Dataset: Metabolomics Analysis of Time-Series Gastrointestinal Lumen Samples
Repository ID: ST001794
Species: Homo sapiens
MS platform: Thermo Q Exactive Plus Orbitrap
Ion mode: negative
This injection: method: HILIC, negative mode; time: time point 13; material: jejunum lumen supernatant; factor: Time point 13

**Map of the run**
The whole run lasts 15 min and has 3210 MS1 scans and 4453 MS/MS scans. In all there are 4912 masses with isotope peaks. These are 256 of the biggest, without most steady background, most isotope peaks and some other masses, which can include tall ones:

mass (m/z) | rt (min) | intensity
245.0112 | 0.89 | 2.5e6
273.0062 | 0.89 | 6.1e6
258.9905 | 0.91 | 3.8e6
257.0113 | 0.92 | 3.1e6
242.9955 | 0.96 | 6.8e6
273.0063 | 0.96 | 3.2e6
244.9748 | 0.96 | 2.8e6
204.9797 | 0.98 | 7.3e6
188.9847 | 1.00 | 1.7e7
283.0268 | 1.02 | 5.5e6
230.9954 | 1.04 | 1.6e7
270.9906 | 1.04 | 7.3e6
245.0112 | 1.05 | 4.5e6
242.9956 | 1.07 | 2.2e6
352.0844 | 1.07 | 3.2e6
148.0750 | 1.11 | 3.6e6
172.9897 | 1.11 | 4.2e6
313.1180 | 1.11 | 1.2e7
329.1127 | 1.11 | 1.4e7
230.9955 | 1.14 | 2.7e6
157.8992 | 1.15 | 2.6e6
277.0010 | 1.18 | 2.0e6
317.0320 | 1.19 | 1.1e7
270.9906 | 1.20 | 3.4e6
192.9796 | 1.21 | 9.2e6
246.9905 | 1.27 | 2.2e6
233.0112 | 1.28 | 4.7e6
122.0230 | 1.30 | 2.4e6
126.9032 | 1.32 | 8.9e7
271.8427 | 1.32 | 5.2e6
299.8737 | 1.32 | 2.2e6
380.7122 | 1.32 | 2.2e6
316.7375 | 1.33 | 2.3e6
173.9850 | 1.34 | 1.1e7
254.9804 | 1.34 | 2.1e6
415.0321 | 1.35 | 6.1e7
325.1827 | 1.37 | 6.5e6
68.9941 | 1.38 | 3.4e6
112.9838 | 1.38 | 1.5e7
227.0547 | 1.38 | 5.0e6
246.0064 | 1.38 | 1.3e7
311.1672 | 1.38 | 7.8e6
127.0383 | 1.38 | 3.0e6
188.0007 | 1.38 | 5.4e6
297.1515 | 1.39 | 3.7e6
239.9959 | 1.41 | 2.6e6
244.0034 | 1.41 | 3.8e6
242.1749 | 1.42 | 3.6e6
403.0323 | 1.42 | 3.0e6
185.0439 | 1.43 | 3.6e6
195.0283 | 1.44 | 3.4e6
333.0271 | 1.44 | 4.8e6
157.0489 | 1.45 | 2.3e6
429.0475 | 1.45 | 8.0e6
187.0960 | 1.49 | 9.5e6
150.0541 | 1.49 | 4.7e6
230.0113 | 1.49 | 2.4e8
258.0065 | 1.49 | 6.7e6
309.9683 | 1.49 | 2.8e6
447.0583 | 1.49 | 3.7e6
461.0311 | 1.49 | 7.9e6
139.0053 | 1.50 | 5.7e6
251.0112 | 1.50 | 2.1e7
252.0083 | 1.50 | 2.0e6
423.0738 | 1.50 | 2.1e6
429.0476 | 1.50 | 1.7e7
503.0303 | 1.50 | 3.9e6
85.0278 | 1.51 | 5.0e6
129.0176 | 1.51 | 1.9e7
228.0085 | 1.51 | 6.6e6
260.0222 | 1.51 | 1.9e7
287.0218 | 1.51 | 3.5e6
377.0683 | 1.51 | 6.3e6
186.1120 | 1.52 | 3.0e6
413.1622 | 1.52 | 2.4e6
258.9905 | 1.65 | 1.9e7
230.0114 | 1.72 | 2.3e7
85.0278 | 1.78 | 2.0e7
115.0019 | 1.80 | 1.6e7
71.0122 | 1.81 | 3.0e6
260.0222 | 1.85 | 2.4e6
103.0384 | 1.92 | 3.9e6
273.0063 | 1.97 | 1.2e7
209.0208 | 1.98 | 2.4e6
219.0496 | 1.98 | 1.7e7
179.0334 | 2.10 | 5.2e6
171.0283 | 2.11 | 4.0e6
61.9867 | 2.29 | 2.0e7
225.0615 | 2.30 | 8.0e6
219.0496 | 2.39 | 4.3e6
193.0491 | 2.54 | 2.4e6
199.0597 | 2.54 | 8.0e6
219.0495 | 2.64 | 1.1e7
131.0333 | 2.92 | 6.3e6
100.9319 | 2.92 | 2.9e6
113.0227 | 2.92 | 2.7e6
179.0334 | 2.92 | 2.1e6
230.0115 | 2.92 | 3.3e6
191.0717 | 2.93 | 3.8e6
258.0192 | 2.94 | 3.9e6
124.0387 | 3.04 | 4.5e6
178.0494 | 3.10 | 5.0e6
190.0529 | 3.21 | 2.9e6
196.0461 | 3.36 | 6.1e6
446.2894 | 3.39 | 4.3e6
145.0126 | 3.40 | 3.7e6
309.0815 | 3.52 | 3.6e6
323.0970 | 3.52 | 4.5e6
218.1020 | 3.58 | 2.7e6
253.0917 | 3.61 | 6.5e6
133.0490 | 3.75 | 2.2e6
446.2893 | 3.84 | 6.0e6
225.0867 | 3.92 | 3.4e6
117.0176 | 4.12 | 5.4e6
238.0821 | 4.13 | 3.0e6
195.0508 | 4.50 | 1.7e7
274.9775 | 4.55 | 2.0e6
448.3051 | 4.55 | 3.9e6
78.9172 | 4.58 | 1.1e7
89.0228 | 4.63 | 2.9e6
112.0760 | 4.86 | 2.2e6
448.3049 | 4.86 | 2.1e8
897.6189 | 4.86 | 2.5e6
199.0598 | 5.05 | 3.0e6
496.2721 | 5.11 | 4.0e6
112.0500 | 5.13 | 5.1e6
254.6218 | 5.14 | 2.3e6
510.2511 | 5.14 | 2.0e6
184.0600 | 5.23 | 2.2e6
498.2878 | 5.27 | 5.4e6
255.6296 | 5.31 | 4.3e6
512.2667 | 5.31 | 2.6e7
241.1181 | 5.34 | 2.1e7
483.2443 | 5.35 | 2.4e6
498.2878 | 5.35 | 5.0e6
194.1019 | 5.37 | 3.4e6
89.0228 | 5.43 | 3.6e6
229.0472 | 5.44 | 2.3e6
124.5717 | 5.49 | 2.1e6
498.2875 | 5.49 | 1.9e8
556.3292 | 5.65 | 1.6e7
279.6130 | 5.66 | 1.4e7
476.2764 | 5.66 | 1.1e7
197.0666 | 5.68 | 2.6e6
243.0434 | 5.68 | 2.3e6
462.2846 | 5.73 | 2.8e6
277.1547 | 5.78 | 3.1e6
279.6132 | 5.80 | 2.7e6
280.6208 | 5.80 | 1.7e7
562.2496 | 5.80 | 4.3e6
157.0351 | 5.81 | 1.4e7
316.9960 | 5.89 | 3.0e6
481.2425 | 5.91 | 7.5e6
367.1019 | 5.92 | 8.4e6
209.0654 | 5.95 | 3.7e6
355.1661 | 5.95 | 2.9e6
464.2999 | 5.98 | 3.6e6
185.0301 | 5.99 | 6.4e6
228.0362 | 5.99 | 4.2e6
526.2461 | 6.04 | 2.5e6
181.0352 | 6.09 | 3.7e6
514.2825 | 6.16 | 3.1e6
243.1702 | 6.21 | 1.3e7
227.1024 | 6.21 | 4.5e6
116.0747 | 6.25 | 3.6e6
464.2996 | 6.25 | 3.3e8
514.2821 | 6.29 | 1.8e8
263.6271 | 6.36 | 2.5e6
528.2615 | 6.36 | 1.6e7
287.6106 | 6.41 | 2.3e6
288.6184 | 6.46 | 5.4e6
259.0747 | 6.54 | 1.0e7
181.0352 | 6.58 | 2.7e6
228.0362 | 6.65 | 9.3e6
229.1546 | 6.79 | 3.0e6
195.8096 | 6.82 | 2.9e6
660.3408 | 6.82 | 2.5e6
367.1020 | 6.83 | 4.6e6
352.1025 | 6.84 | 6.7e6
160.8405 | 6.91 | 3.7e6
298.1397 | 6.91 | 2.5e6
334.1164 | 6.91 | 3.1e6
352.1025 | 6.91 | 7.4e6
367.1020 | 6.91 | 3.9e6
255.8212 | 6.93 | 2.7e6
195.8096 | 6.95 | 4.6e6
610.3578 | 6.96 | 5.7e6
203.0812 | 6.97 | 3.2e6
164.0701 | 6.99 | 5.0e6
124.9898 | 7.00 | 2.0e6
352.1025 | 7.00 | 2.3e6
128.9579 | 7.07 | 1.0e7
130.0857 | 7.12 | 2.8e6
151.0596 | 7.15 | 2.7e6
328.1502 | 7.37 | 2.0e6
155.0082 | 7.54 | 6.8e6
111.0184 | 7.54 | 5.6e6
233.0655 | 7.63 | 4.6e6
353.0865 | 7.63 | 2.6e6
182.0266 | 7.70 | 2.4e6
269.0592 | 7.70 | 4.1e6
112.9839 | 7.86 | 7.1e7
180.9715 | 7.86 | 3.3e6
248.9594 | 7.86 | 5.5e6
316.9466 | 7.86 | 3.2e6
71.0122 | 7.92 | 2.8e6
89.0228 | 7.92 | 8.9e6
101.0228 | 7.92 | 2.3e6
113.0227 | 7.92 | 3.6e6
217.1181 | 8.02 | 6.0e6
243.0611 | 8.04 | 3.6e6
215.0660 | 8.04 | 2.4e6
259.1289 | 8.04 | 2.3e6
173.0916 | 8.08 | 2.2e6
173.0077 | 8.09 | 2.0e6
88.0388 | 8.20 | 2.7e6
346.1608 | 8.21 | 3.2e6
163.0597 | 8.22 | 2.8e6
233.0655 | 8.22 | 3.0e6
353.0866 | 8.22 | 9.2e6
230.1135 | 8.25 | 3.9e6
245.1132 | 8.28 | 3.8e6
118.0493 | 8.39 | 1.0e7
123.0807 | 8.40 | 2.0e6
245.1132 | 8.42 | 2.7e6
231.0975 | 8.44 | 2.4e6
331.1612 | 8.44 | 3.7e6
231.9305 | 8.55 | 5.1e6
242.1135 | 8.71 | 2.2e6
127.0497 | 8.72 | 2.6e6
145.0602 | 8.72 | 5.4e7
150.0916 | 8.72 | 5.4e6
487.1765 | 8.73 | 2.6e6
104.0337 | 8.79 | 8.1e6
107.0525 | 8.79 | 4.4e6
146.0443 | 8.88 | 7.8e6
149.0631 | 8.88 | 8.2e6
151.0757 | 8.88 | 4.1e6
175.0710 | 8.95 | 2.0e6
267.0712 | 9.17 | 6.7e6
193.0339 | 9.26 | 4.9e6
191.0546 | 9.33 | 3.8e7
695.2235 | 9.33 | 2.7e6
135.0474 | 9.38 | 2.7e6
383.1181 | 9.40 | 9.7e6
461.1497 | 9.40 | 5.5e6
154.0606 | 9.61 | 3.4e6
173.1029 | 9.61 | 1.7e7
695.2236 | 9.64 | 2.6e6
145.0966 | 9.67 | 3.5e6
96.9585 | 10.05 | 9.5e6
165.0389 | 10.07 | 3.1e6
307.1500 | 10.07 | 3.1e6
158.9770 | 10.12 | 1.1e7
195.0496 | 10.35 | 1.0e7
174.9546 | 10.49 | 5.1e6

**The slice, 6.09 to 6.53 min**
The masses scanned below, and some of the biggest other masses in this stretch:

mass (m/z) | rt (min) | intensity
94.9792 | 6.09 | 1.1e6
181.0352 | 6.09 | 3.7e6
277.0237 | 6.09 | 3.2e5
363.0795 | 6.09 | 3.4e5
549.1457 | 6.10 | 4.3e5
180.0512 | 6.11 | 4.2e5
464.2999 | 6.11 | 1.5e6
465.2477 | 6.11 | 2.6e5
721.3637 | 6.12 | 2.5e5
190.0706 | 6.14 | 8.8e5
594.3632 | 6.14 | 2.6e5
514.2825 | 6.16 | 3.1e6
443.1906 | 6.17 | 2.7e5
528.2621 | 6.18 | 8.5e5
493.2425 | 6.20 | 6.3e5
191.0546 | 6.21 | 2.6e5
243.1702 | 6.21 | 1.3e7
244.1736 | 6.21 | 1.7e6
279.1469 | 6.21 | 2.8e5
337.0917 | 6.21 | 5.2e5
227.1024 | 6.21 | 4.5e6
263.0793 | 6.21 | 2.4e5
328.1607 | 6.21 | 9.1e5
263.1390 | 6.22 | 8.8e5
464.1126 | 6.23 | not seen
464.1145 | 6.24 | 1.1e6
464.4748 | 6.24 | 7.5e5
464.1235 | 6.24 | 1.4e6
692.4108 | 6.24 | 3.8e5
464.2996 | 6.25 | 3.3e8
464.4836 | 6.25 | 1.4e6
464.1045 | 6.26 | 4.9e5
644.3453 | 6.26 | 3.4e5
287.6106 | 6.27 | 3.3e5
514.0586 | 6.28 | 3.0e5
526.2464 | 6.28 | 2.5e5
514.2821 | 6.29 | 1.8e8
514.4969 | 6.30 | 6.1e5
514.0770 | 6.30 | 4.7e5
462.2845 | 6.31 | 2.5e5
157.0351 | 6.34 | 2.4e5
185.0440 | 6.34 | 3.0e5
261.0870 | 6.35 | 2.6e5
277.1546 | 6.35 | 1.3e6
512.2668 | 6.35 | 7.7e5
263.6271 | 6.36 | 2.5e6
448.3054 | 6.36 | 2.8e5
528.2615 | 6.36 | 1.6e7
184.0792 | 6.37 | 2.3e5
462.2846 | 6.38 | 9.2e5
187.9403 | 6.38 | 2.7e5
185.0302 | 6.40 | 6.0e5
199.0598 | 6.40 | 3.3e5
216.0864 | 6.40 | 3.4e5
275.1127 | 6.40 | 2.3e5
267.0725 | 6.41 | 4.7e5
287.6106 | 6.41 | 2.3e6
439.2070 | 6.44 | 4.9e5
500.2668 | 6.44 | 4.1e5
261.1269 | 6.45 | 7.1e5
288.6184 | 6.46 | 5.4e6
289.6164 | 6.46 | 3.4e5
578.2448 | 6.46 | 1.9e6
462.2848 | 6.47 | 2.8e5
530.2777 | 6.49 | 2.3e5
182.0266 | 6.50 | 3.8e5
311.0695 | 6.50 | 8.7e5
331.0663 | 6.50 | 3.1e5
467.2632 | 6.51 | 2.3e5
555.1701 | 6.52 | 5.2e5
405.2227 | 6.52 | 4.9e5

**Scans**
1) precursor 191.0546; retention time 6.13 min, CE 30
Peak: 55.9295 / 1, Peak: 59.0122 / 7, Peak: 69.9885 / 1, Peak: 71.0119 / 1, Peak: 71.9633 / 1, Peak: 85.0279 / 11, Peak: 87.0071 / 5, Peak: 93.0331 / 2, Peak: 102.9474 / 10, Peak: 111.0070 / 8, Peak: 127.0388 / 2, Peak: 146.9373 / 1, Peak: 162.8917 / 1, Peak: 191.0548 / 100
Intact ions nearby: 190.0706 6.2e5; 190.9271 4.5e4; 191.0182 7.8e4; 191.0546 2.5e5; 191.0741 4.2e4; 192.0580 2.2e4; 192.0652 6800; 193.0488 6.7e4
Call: Likely Quinic acid, O=C(O)C1(O)CC(O)C(O)C(O)C1 (C7H12O6, [M-H]-). Estimated probability 0.86.
Candidates for C7H12O6 [M-H]-, with the chance of each:
  Quinic acid, O=C(O)C1(O)CC(O)C(O)C(O)C1 (86%)
  other (14%)
Assigned peaks:
  59.0122: C2H3O2- acetate or sugar cross-ring ion
  71.0119: C3H3O2- loss of C4H8O4
  85.0279: C4H5O2- loss of C3H6O4
  87.0071: C3H3O3- loss of C4H8O3
  93.0331: C6H5O-
  111.0070: C5H3O3-
  127.0388: C6H7O3- loss of CH2O2 + H2O
  191.0548: precursor

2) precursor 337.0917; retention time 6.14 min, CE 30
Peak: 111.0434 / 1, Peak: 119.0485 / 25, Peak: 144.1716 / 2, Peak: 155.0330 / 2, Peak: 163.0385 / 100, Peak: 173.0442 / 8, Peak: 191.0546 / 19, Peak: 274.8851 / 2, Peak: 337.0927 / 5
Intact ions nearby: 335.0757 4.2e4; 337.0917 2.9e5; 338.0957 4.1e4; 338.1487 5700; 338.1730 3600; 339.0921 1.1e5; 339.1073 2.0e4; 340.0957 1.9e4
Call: Level 2: 1,3,4-trihydroxy-5-[(E)-3-(4-hydroxyphenyl)prop-2-enoyl]oxycyclohexane-1-carboxylic acid | C16H18O8 | [M-H]- | O=C(C=Cc1ccc(O)cc1)OC1CC(O)(C(=O)O)CC(O)C1O.
Assigned peaks:
  111.0434: C6H7O2-
  119.0485: C8H7O-
  155.0330: C7H7O4- loss of C9H10O4
  163.0385: C9H7O3- coumarate
  173.0442: C7H9O5- loss of C9H8O3
  191.0546: C7H11O6- quinate
  337.0927: precursor

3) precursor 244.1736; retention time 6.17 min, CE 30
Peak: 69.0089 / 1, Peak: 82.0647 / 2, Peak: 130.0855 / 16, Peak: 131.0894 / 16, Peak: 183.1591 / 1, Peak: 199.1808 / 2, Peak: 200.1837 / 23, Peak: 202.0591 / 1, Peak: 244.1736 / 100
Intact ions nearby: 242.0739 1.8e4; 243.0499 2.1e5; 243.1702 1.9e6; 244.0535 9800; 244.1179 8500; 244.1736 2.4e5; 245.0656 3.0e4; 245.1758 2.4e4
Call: Ion formula C12H23N2O3-; adduct and structure open. What was isolated is the M+1 isotope of that ion.

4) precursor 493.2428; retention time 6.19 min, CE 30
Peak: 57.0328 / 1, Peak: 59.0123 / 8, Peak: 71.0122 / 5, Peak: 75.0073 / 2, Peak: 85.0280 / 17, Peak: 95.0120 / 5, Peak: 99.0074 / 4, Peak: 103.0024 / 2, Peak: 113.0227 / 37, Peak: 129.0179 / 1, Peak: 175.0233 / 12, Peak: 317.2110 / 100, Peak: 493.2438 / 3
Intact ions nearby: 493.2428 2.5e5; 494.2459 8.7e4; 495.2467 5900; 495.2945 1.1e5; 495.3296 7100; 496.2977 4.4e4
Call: Likely formula C26H38O9 ([M-H]-, ion C26H37O9-). Estimated probability 0.89.
Assigned peaks:
  59.0123: C2H3O2-
  71.0122: C3H3O2-
  85.0280: C4H5O2-
  95.0120: C5H3O2-
  99.0074: C4H3O3-
  113.0227: C5H5O3-
  175.0233: C6H7O6-
  317.2110: C20H29O3- loss of C6H8O6
  493.2438: precursor

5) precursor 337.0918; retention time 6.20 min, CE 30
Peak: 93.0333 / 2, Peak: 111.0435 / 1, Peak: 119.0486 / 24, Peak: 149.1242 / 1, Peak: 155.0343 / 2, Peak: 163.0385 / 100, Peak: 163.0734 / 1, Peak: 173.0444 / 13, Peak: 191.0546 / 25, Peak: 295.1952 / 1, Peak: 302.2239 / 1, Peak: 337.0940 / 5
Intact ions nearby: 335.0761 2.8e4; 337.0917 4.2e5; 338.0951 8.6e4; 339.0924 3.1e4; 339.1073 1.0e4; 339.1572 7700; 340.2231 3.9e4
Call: [M-H]- of 1,3,4-trihydroxy-5-[(E)-3-(4-hydroxyphenyl)prop-2-enoyl]oxycyclohexane-1-carboxylic acid (C16H18O8); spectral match. O=C(C=Cc1ccc(O)cc1)OC1CC(O)(C(=O)O)CC(O)C1O.
Assigned peaks:
  111.0435: C6H7O2-
  119.0486: C8H7O-
  155.0343: C7H7O4- loss of C9H10O4
  163.0385: C9H7O3- coumarate
  173.0444: C7H9O5- loss of C9H8O3
  191.0546: C7H11O6- quinate

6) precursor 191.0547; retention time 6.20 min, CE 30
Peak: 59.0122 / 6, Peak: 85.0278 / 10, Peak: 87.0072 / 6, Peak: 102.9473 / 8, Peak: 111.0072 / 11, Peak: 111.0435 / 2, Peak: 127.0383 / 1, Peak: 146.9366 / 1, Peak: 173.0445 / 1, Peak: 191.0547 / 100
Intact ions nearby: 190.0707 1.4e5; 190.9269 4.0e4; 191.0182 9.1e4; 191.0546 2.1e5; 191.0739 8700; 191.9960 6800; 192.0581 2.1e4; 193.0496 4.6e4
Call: Ion formula C7H11O6-; adduct and structure open. Estimated probability 1.00.
Assigned peaks:
  59.0122: C2H3O2- loss of C5H8O4
  85.0278: C4H5O2- loss of C3H6O4
  87.0072: C3H3O3- loss of C4H8O3
  111.0072: C5H3O3-
  111.0435: C6H7O2- loss of CH4O4
  127.0383: C6H7O3- loss of CH2O2 + H2O
  173.0445: C7H9O5- loss of H2O
  191.0547: precursor

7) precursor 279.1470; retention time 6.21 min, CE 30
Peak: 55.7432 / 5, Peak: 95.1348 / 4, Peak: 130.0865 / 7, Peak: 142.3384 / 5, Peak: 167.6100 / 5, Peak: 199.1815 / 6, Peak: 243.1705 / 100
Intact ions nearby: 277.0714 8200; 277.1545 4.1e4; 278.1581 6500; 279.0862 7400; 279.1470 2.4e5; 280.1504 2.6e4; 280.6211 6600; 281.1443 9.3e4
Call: Tentatively Leucylleucine, CC(C)CC(N)C(=O)NC(CC(C)C)C(=O)O or a related isomer (C12H24N2O3, [M+Cl]-). Estimated probability 0.56.
Assigned peaks:
  130.0865: C6H12NO2- loss of C6H12ClNO
  243.1705: C12H23N2O3- loss of HCl

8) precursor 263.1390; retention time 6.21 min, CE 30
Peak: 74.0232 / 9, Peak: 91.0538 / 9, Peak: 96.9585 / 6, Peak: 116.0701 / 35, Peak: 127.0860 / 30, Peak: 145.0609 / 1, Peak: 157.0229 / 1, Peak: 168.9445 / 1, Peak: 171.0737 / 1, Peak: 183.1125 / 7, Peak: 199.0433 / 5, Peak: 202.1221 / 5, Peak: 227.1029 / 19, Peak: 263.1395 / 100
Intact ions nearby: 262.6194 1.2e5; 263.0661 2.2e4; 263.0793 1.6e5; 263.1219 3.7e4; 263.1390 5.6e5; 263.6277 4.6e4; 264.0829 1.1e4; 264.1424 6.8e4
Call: [M-H]- of C14H20N2O3; probably Phenylalanylvaline, CC(C)C(NC(=O)C(N)Cc1ccccc1)C(=O)O or a near isomer. Estimated probability 0.84.
Assigned peaks:
  74.0232: C2H4NO2- loss of C12H15NO
  91.0538: C7H7- loss of C7H12N2O3
  116.0701: C5H10NO2- loss of C9H9NO
  127.0860: C6H11N2O- loss of C8H8O2
  183.1125: C9H15N2O2- loss of C5H4O
  202.1221: C13H16NO- loss of CH3NO2
  263.1395: precursor

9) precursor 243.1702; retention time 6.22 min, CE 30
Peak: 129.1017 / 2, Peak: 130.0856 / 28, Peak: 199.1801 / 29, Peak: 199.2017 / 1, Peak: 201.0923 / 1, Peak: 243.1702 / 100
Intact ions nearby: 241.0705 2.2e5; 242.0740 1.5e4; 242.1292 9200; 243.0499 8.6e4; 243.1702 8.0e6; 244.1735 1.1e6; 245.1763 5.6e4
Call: Comes out with scan 7, and together they fit one molecule, C12H24N2O3, as [M+Cl]- there and [M-H]- here. That would make the ion C12H23N2O3-.
Assigned peaks:
  129.1017: C6H13N2O- loss of C6H10O2
  130.0856: C6H12NO2- loss of C6H11NO
  199.1801: C11H23N2O- loss of CO2
  243.1702: precursor

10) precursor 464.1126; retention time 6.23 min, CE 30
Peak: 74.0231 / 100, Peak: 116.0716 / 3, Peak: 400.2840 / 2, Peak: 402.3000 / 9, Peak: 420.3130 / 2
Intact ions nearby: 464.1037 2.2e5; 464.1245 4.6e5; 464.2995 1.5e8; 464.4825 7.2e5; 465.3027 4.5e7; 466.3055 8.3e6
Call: By mass alone: 74.0231 C2H4NO2-. Formula candidates: C28H18NO6- 0.14.

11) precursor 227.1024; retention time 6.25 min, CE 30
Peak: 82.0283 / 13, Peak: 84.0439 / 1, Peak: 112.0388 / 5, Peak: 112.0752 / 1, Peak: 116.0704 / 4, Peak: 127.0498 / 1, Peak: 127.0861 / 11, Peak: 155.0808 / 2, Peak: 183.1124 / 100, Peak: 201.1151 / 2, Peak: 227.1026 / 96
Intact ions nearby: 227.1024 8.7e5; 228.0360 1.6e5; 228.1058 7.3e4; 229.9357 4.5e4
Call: Ion formula C10H15N2O4-; adduct and structure open. Estimated probability 1.00.
Assigned peaks:
  82.0283: C4H4NO- loss of C6H11NO3
  112.0388: C5H6NO2- loss of C5H9NO2
  116.0704: C5H10NO2- loss of C5H5NO2
  127.0861: C6H11N2O- loss of C4H4O3
  183.1124: C9H15N2O2- loss of CO2
  227.1026: precursor

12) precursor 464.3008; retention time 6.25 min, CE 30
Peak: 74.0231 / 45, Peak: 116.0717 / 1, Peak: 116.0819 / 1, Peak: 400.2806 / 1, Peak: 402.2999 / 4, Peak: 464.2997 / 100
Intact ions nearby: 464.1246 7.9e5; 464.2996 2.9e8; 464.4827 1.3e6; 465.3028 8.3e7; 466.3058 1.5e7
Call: Likely formula C26H43NO6 ([M-H]-, ion C26H42NO6-). Estimated probability 0.99.
Candidates for C26H43NO6 [M-H]-, with the chance of each:
  glycohyocholic acid, CC(CCC(=O)NCC(=O)O)C1CCC2C3C(O)C(O)C4CC(O)CCC4(C)C3CCC12C (16%)
  glycocholic acid, CC(CCC(=O)NCC(=O)O)C1CCC2C3C(O)CC4CC(O)CCC4(C)C3CC(O)C12C (15%)
  CC(CCC(=O)NCC(=O)O)C1CCC2C3(O)CCC4CC(O)CCC4(C)C3CC(O)C12C (3%)
  other (66%)
Assigned peaks:
  74.0231: C2H4NO2-
  402.2999: C25H40NO3- loss of CH2O3
  464.2997: precursor

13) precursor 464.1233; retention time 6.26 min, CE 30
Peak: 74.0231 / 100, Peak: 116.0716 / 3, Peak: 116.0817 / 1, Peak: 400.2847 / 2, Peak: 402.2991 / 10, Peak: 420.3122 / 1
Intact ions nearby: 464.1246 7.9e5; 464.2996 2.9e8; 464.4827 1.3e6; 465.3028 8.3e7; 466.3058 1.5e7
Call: By mass alone: 74.0231 C2H4NO2-. Formula candidates: C27H18N3O5- 0.08. The spectrum may be mixed.

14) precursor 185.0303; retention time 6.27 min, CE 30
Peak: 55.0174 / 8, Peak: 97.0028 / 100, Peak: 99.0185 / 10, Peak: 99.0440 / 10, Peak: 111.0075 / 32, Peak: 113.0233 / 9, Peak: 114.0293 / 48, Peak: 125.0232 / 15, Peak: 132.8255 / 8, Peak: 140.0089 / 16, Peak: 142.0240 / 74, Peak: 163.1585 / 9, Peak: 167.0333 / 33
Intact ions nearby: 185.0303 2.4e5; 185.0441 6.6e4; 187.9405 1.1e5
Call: Tentative composition C5H5N4O4-. Estimated probability 0.80.
Assigned peaks:
  55.0174: C3H3O- loss of C2H2N4O3
  97.0028: C3HN2O2- loss of C2H4N2O2
  99.0185: C3H3N2O2- loss of C2H2N2O2
  114.0293: C3H4N3O2- loss of C2HNO2
  140.0089: C4H2N3O3- loss of CH3NO
  142.0240: C4H4N3O3- loss of HNCO

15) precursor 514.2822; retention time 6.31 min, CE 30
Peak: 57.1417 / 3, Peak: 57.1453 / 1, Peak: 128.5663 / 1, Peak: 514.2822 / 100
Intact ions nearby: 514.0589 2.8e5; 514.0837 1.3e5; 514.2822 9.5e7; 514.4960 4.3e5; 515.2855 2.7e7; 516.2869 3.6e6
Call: Tentative composition C26H44NO7S-. A better scan would help confirm this.

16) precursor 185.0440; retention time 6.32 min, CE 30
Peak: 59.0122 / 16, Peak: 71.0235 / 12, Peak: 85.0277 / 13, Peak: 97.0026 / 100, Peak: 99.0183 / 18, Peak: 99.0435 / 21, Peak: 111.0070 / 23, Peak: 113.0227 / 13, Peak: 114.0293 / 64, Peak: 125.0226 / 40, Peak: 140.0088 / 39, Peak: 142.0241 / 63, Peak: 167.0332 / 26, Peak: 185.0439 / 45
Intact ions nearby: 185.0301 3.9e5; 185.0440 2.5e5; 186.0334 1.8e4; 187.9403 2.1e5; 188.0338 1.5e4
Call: Losses from the precursor: C2H4O2 to 125.0226. By mass alone: 59.0122 C2H3O2-. The spectrum may be mixed.

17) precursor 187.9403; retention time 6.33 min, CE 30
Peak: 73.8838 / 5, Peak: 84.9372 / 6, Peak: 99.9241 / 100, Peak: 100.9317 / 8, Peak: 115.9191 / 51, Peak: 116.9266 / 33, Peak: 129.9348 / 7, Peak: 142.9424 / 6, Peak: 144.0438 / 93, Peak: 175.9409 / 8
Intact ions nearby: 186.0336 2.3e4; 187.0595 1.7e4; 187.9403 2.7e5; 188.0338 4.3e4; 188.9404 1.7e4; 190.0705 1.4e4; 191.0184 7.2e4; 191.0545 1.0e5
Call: Likely inorganic or metal-containing ion. Estimated probability 0.80.

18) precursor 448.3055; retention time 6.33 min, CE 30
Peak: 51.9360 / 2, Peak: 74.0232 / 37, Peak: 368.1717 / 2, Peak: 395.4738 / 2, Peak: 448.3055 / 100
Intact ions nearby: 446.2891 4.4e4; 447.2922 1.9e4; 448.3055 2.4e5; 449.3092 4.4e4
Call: Ion formula C26H42NO5-; adduct and structure open. Estimated probability 0.92.
Assigned peaks:
  74.0232: C2H4NO2-
  448.3055: precursor

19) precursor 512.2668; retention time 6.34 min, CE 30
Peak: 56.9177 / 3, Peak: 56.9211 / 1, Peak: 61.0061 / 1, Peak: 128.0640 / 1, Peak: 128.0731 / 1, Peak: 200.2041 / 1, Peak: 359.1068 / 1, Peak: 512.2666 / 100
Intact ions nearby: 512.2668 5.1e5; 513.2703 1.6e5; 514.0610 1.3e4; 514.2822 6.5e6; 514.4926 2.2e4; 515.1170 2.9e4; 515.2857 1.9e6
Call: Tentative composition C26H42NO7S-. A better scan would help confirm this.

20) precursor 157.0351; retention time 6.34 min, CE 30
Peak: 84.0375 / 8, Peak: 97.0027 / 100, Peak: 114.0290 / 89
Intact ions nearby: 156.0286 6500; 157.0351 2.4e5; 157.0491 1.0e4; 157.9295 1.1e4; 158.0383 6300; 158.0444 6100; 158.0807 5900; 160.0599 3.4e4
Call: Tentative composition C4H5N4O3-. Estimated probability 0.77.
Assigned peaks:
  97.0027: C3HN2O2- loss of CH4N2O
  114.0290: C3H4N3O2- loss of HNCO

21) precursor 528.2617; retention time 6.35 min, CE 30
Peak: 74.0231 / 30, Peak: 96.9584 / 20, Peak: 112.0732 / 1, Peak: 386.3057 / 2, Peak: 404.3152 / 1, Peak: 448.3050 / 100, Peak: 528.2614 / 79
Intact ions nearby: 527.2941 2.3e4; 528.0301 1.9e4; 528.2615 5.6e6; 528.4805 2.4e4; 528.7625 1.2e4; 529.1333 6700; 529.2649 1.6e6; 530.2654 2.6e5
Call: Tentatively CC(CCC(=O)NCC(=O)O)C1CCC2C3C(O)CC4CC(OS(=O)(=O)O)CCC4(C)C3CCC12C or a related isomer (C26H43NO8S, [M-H]-). Estimated probability 0.51.
Candidates for C26H43NO8S [M-H]-, with the chance of each:
  CC(CCC(=O)NCC(=O)O)C1CCC2C3C(O)CC4CC(OS(=O)(=O)O)CCC4(C)C3CCC12C (28%)
  glycochenodeoxycholic acid 7-sulfate, CC(CCC(=O)NCC(=O)O)C1CCC2C3C(OS(=O)(=O)O)CC4CC(O)CCC4(C)C3CCC12C (12%)
  glycodeoxycholic acid 3-sulfate, CC(CCC(=O)NCC(=O)O)C1CCC2C3CCC4CC(OS(=O)(=O)O)CCC4(C)C3CC(O)C12C (5%)
  other (55%)
Assigned peaks:
  74.0231: C2H4NO2-
  96.9584: HO4S-
  448.3050: C26H42NO5- loss of SO3
  528.2614: precursor

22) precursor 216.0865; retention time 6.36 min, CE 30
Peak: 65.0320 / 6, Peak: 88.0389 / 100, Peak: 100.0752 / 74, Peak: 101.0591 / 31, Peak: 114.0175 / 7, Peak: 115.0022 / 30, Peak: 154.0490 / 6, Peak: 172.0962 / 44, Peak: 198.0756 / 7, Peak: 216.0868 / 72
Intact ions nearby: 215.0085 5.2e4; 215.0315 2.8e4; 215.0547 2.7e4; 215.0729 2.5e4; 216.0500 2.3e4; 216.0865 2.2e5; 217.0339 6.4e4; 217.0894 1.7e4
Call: Ion formula C9H14NO5-; adduct and structure open. Estimated probability 1.00.
Assigned peaks:
  88.0389: C3H6NO2- loss of C6H8O3
  100.0752: C5H10NO- loss of C4H4O4
  101.0591: C5H9O2- loss of C4H5NO3
  114.0175: C4H4NO3- loss of C5H10O2
  115.0022: C4H3O4- loss of C5H11NO
  154.0490: C7H8NO3- loss of C2H6O2
  172.0962: C8H14NO3- loss of CO2
  198.0756: C9H12NO4- loss of H2O
  216.0868: precursor

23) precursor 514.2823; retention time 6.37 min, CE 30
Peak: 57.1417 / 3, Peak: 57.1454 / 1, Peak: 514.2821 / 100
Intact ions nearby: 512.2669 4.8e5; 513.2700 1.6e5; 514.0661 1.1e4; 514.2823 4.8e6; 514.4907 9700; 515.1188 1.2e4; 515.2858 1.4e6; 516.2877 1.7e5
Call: Tentative composition C26H44NO7S-. A better scan would help confirm this.

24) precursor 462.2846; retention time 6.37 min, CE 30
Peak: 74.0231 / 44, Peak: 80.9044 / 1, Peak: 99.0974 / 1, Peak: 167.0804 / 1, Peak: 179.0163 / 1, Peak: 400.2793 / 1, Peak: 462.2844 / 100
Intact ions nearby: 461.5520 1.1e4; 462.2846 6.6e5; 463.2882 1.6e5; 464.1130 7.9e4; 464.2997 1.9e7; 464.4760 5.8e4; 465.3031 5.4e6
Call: Tentative composition C26H40NO6-. Estimated probability 0.61.
Candidates for C26H41NO6 [M-H]-, with the chance of each:
  7-oxo-glycodeoxycholate, CC(CCC(=O)NCC(=O)O)C1CCC2C3C(=O)CC4CC(O)CCC4(C)C3CC(O)C12C (22%)
  other (78%)
Assigned peaks:
  74.0231: C2H4NO2-
  462.2844: precursor

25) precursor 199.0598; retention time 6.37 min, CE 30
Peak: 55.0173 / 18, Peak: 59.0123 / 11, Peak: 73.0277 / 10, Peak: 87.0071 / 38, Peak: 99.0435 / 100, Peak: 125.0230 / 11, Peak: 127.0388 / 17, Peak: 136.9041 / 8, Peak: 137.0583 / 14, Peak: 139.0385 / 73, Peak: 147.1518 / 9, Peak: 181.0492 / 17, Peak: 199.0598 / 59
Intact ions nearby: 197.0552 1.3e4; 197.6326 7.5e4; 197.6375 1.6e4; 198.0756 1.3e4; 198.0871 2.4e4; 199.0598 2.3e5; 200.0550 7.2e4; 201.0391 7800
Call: Formula only (level 4): ion C9H11O5-; adduct uncertain.
Assigned peaks:
  55.0173: C3H3O- loss of C6H8O4
  59.0123: C2H3O2- loss of C7H8O3
  73.0277: C3H5O2- loss of C6H6O3
  87.0071: C3H3O3- loss of C6H8O2
  99.0435: C5H7O2- loss of C4H4O3
  125.0230: C6H5O3- loss of C3H6O2
  127.0388: C6H7O3- loss of C3H4O2
  137.0583: C8H9O2- loss of CH2O3
  139.0385: C7H7O3- loss of C2H4O2
  181.0492: C9H9O4- loss of H2O
  199.0598: precursor

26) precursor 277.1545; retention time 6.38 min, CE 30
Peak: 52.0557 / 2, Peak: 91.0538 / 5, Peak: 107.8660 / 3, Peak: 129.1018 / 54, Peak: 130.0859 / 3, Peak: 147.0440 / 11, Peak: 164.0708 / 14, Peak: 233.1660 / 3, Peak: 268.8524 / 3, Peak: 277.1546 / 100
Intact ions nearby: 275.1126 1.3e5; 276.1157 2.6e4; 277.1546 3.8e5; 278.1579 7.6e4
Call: Ion formula C15H21N2O3-; adduct and structure open. Estimated probability 1.00.
Assigned peaks:
  91.0538: C7H7- loss of C8H14N2O3
  129.1018: C6H13N2O- loss of C9H8O2
  130.0859: C6H12NO2- loss of C9H9NO
  147.0440: C9H7O2- loss of C6H14N2O
  164.0708: C9H10NO2- loss of C6H11NO
  277.1546: precursor

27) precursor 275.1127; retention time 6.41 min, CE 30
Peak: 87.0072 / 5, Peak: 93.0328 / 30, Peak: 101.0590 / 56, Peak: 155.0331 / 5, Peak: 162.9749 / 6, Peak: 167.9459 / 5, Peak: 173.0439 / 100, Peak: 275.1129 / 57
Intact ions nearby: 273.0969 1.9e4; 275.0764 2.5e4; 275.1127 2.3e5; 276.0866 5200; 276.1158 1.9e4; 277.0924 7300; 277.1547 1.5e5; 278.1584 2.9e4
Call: Ion formula C12H19O7-; adduct and structure open. Estimated probability 1.00.
Assigned peaks:
  87.0072: C3H3O3- loss of C9H16O4
  93.0328: C6H5O- loss of C6H14O6
  101.0590: C5H9O2- loss of C7H10O5
  155.0331: C7H7O4- loss of C5H12O3
  173.0439: C7H9O5- loss of C5H10O2
  275.1129: precursor

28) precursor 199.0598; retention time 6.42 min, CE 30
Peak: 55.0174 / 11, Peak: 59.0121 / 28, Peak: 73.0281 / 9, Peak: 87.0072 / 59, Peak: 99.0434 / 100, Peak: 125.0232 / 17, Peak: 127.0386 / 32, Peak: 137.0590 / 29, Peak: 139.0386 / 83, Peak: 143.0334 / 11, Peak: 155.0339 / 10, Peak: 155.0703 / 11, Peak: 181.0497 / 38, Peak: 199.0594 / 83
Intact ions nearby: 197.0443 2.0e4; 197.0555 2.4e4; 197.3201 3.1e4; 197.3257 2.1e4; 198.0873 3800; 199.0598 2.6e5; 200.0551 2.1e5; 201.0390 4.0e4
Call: Tentative composition C9H11O5-. This spectrum alone may not be enough to confirm it. Estimated probability 0.58.
Assigned peaks:
  55.0174: C3H3O- loss of C6H8O4
  59.0121: C2H3O2- loss of C7H8O3
  73.0281: C3H5O2- loss of C6H6O3
  87.0072: C3H3O3- loss of C6H8O2
  99.0434: C5H7O2- loss of C4H4O3
  125.0232: C6H5O3- loss of C3H6O2
  127.0386: C6H7O3- loss of C3H4O2
  137.0590: C8H9O2- loss of CH2O3
  139.0386: C7H7O3- loss of C2H4O2
  143.0334: C6H7O4- loss of C3H4O
  155.0339: C7H7O4- loss of C2H4O
  155.0703: C8H11O3- loss of CO2
  181.0497: C9H9O4- loss of H2O
  199.0594: precursor

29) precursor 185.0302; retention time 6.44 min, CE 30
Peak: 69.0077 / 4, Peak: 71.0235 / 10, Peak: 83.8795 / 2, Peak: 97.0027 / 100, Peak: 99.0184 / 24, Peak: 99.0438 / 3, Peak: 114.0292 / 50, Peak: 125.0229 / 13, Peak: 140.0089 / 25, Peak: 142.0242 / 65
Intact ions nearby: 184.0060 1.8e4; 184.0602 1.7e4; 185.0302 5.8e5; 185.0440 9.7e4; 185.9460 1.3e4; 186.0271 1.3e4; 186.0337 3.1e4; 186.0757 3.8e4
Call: Tentative composition C5H5N4O4-. Estimated probability 0.80.
Assigned peaks:
  71.0235: C2H3N2O- loss of C3H2N2O3
  97.0027: C3HN2O2- loss of C2H4N2O2
  99.0184: C3H3N2O2- loss of C2H2N2O2
  114.0292: C3H4N3O2- loss of C2HNO2
  140.0089: C4H2N3O3- loss of CH3NO
  142.0242: C4H4N3O3- loss of HNCO

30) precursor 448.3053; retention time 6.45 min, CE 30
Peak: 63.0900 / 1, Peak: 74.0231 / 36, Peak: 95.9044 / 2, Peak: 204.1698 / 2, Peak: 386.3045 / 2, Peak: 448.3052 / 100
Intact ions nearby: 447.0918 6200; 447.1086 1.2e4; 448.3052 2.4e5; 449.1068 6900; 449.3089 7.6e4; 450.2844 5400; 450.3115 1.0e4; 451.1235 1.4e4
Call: Ion formula C26H42NO5-; adduct and structure open. Estimated probability 0.92.
Assigned peaks:
  74.0231: C2H4NO2-
  386.3045: C25H40NO2- loss of CH2O3
  448.3052: precursor

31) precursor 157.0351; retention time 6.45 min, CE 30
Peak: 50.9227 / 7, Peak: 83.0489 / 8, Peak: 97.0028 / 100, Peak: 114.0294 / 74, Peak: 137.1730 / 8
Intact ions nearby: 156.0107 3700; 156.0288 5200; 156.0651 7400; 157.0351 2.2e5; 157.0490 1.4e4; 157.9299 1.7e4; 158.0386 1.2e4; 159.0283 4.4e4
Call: Ion formula C4H5N4O3-; adduct and structure open. Estimated probability 0.92.
Assigned peaks:
  97.0028: C3HN2O2- loss of CH4N2O
  114.0294: C3H4N3O2- loss of HNCO

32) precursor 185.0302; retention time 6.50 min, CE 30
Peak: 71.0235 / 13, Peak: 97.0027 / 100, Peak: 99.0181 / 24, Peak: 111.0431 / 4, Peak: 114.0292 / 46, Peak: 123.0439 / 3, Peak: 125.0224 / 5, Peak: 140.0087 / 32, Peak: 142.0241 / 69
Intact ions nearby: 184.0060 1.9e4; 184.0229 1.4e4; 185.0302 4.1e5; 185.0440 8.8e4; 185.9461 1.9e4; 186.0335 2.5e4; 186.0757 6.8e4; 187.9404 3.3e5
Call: Tentative composition C5H5N4O4-. Estimated probability 0.80.
Assigned peaks:
  71.0235: C2H3N2O- loss of C3H2N2O3
  97.0027: C3HN2O2- loss of C2H4N2O2
  99.0181: C3H3N2O2- loss of C2H2N2O2
  114.0292: C3H4N3O2- loss of C2HNO2
  140.0087: C4H2N3O3- loss of CH3NO
  142.0241: C4H4N3O3- loss of HNCO

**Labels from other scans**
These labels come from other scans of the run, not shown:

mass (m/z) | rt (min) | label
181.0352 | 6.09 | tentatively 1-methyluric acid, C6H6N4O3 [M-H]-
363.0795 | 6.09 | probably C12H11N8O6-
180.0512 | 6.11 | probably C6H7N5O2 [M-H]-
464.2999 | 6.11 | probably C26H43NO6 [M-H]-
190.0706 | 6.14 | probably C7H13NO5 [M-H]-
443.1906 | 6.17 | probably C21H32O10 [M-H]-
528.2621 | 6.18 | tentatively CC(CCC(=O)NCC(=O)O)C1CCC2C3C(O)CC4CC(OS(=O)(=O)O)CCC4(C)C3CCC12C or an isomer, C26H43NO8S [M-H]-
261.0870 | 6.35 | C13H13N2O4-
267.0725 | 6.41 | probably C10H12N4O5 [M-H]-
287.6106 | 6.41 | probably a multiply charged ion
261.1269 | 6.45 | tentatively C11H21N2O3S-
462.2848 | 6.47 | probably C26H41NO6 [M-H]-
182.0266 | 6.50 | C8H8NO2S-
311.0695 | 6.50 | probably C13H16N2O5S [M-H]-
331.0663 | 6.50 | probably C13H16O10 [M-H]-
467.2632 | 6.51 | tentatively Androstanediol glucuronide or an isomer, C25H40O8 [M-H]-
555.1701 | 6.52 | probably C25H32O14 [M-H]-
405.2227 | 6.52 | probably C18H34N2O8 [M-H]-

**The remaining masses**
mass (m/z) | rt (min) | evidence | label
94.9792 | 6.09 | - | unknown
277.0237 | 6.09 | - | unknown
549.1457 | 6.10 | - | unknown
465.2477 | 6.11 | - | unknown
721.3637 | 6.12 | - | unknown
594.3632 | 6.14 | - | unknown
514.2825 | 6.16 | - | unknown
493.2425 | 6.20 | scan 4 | probably C26H38O9 [M-H]-
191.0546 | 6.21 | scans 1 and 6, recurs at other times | likely Quinic acid, C7H12O6 [M-H]- (perhaps background, or a peak's tail)
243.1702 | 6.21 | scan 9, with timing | probably [M-H]- of the molecule that gives 279.1469 (tentatively Leucylleucine or an isomer)
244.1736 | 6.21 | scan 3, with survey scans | probably an isotope peak of 243.1702
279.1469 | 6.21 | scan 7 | tentatively Leucylleucine or an isomer, C12H24N2O3 [M+Cl]-
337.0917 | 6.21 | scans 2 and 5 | putatively 1,3,4-trihydroxy-5-[(E)-3-(4-hydroxyphenyl)prop-2-enoyl]oxycyclohexane-1-carboxylic acid, C16H18O8 [M-H]-
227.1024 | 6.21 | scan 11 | C10H15N2O4-
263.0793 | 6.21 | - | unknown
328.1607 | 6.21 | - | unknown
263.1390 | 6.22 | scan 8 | likely Phenylalanylvaline or an isomer, C14H20N2O3 [M-H]-
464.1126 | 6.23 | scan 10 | unknown
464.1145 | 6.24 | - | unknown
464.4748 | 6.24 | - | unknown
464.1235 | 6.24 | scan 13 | unknown
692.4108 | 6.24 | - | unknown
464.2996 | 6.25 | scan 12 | probably C26H43NO6 [M-H]-
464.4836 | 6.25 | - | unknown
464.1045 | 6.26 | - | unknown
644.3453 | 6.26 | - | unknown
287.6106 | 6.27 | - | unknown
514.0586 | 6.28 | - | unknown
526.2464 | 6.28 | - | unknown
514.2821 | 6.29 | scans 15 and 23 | tentatively C26H44NO7S-
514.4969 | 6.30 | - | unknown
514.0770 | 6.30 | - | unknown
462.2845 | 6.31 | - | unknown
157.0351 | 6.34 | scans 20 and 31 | tentatively C4H5N4O3-
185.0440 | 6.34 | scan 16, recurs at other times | unknown (perhaps background, or a peak's tail)
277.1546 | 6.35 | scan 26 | C15H21N2O3-
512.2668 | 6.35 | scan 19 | tentatively C26H42NO7S-
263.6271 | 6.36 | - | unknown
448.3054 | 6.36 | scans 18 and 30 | C26H42NO5-
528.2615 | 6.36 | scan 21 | tentatively CC(CCC(=O)NCC(=O)O)C1CCC2C3C(O)CC4CC(OS(=O)(=O)O)CCC4(C)C3CCC12C or an isomer, C26H43NO8S [M-H]-
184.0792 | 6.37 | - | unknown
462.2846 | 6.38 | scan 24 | tentatively C26H40NO6-
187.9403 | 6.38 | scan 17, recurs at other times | probably an inorganic or metal-containing ion (perhaps background, or a peak's tail)
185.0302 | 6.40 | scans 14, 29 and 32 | tentatively C5H5N4O4-
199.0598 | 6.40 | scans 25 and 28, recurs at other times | C9H11O5- (perhaps background, or a peak's tail)
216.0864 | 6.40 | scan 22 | C9H14NO5-
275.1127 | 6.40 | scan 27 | C12H19O7-
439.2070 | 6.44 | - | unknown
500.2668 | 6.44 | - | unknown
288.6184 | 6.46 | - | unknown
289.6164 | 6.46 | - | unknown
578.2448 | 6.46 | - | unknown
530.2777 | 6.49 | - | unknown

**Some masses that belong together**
- At 6.21 min, 2 masses probably come from one molecule, tentatively Leucylleucine or an isomer (C12H24N2O3): 279.1469 [M+Cl]- and 243.1702 [M-H]-.